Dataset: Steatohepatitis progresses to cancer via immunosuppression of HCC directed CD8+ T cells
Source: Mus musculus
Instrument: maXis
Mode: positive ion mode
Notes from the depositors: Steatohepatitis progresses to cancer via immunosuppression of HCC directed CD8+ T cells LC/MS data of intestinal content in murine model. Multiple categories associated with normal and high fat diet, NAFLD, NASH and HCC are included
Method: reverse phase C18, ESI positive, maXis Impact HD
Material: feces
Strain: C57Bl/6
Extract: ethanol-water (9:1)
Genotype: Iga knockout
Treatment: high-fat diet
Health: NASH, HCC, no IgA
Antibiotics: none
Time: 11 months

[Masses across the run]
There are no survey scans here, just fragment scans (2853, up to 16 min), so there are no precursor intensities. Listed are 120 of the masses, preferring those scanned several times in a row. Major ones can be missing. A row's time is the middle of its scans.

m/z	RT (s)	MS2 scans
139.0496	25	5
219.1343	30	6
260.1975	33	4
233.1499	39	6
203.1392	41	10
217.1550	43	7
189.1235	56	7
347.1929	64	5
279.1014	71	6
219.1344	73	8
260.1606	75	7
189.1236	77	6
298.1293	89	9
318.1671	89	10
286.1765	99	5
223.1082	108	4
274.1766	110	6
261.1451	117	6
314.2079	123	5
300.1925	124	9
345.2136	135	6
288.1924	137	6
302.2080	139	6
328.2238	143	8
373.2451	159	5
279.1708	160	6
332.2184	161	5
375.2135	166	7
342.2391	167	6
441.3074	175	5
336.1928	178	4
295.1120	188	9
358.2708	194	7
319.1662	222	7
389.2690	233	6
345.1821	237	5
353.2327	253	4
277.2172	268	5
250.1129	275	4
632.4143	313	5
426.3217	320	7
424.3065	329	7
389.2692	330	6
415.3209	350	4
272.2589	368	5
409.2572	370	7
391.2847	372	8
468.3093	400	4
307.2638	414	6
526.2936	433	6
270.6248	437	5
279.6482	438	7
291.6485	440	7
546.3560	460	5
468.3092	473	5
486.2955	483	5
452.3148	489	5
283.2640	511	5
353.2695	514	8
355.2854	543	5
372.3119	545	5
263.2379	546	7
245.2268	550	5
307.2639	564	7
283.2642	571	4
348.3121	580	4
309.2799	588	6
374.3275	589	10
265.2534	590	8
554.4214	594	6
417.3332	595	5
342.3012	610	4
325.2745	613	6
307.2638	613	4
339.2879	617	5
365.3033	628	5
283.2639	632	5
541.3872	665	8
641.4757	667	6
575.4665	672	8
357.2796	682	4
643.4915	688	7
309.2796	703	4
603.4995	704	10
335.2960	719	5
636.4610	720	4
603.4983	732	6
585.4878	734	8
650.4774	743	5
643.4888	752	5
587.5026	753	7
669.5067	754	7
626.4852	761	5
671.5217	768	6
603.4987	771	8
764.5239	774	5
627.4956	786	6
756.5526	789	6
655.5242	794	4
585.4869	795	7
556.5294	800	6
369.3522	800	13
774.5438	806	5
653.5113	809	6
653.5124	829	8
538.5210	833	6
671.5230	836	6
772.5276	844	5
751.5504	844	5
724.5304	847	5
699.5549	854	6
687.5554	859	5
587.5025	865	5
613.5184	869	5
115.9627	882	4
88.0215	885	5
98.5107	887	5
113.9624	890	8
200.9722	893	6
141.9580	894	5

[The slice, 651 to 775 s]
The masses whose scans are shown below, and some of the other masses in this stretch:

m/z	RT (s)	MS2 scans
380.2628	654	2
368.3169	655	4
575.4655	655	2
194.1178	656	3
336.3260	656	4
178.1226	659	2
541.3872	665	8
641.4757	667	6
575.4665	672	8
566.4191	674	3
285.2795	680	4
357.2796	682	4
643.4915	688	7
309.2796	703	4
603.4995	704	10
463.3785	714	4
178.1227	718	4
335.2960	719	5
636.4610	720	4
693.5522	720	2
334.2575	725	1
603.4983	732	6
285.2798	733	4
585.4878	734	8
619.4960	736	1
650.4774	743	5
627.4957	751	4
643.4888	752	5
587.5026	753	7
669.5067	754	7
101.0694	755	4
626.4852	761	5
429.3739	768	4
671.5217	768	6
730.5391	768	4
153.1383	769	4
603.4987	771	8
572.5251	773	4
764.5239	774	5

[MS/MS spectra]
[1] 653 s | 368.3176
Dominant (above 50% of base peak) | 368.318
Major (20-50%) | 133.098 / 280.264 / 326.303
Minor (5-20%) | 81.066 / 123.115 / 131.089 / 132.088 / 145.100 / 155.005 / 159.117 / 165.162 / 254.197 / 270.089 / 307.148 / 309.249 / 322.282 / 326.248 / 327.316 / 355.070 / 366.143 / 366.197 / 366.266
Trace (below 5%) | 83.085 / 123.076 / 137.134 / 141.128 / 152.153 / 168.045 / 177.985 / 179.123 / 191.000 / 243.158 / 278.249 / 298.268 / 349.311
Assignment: By mass alone: 145.100 C11H13+, 83.085 C6H11+.

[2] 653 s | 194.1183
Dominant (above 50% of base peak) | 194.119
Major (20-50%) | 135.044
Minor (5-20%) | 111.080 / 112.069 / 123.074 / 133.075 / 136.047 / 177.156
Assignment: Losses from the precursor: C3H9N to 135.044. By mass alone: 111.080 C7H11O+. Candidate ion formulas, none certain: C11H16NO2+ 0.19.

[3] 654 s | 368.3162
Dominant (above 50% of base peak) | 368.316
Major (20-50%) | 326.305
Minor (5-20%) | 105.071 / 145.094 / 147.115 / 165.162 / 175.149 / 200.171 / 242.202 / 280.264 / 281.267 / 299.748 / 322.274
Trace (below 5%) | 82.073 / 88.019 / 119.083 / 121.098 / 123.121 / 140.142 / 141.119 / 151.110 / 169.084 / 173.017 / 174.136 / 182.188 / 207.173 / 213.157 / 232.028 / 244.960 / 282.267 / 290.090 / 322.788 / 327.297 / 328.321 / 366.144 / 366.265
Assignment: Best ion formula, uncertain: C22H42NO3+.

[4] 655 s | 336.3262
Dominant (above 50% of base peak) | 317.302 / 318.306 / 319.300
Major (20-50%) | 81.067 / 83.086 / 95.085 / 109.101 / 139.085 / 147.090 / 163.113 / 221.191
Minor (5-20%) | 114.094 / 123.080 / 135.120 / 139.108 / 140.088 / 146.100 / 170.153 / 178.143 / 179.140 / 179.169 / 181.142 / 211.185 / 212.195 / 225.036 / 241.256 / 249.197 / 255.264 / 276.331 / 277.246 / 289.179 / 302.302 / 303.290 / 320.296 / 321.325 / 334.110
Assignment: Composition C22H42NO+; not identified further. This scan alone may not settle the call.

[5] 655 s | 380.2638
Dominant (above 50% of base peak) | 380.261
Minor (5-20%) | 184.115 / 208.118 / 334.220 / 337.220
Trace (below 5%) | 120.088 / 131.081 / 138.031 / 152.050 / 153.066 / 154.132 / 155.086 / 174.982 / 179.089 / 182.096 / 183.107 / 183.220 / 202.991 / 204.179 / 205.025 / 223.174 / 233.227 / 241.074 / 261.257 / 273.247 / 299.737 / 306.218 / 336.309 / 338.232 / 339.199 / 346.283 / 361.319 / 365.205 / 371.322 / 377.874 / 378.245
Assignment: Losses from the precursor: C2H6O to 334.220.

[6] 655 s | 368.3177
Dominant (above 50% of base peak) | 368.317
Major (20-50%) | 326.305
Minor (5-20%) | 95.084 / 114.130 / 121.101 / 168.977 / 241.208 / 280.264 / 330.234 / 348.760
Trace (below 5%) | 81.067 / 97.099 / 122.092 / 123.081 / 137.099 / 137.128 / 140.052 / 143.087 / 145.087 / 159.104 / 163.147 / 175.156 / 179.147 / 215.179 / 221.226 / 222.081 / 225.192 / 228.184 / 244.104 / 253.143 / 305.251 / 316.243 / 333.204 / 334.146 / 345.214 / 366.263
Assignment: Losses from the precursor: C2H2O to 326.305. By mass alone: 163.147 C12H19+, 121.101 C9H13+, 95.084 C7H11+. Candidate ion formulas, none certain: C22H42NO3+ 0.36.

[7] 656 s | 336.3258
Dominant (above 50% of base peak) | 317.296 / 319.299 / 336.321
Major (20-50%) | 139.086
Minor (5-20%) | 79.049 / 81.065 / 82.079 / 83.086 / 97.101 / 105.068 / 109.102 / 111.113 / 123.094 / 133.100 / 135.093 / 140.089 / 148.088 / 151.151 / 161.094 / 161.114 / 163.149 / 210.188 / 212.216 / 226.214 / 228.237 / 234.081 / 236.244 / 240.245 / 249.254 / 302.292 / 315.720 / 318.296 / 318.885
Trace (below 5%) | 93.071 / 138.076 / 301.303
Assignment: Composition C22H42NO+; not identified further. This scan alone may not settle the call.

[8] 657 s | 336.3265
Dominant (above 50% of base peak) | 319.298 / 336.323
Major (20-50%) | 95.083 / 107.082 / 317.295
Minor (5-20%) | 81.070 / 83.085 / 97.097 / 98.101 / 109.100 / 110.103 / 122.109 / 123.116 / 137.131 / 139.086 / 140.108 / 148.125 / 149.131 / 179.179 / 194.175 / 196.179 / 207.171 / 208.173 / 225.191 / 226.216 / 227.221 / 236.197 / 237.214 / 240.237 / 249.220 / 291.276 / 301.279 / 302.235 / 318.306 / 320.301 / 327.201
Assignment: Composition C22H42NO+; not identified further.

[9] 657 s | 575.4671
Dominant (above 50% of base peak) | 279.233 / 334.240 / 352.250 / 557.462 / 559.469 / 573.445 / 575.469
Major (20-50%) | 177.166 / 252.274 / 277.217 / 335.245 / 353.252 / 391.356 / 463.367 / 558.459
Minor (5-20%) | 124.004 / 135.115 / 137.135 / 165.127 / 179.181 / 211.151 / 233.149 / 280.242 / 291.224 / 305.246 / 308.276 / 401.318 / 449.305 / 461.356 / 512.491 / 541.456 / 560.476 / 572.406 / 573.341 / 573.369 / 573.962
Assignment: By mass alone: 165.127 C11H17O+, 135.115 C10H15+.

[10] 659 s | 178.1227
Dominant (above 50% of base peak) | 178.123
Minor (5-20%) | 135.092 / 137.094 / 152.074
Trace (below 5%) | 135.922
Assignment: Best ion formula, uncertain: C11H16NO+.

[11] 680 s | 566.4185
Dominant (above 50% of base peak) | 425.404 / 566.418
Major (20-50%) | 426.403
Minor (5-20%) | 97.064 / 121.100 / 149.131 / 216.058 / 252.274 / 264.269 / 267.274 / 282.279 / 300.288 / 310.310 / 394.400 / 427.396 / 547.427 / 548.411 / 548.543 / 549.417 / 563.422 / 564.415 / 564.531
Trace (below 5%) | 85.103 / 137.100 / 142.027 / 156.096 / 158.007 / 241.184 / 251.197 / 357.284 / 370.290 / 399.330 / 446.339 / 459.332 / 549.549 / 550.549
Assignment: Best ion formula, uncertain: C29H61NO7P+.

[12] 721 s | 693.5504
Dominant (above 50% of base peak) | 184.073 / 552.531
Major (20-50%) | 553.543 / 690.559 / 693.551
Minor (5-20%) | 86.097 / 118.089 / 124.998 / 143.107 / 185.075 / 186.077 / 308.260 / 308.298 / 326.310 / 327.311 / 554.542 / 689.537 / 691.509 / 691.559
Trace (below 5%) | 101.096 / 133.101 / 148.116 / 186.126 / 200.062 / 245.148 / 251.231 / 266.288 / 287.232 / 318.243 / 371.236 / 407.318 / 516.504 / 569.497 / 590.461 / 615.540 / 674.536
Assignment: Best ion formula, uncertain: C37H78N2O7P+. (p = 0.53).
Fragment ions:
- 693.551 precursor
- 552.531 C35H70NO3+
- 184.073 C5H15NO4P+

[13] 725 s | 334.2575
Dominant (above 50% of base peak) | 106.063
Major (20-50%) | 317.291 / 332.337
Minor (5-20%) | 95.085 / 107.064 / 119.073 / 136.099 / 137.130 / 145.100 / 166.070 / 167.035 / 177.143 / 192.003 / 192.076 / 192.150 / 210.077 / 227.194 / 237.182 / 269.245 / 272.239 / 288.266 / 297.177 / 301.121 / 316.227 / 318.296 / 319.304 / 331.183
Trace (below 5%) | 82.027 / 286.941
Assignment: By mass alone: 95.085 C7H11+.

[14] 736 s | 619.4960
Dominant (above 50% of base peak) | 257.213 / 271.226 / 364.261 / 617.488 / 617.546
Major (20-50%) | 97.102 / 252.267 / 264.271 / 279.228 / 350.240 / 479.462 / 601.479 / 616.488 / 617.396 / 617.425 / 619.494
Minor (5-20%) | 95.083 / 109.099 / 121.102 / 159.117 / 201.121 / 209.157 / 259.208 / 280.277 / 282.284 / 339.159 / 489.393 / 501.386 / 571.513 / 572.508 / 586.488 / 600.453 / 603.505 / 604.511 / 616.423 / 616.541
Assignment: By mass alone: 159.117 C12H15+, 97.102 C7H13+.

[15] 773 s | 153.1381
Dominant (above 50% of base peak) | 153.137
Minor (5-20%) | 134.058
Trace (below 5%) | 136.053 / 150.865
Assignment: Best ion formula, uncertain: C9H17N2+. This scan alone may not settle the call.

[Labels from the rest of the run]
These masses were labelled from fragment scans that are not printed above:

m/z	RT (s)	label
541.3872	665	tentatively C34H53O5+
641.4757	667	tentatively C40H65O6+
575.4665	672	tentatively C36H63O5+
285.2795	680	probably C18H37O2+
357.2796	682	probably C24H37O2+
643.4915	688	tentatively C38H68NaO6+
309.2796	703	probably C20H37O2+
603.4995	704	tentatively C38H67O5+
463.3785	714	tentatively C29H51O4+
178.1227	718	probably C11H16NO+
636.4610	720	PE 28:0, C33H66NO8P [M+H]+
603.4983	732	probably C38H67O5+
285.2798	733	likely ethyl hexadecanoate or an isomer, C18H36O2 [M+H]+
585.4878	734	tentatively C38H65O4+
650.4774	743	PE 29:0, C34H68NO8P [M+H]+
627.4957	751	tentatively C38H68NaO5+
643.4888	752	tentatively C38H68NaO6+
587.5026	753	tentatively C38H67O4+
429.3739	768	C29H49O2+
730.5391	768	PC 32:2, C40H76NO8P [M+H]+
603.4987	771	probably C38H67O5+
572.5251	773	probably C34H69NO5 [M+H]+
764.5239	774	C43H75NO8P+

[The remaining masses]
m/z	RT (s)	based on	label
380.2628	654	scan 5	unlabelled
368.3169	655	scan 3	tentatively C22H42NO3+
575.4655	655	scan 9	unlabelled
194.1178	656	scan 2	unlabelled
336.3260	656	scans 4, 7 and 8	probably C22H42NO+
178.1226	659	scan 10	tentatively C11H16NO+
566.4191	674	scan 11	tentatively C29H61NO7P+
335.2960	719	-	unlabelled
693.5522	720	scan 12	tentatively C37H78N2O7P+
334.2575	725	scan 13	unlabelled
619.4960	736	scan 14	unlabelled
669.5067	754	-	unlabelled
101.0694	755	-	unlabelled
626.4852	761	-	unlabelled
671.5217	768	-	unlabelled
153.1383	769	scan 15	tentatively C9H17N2+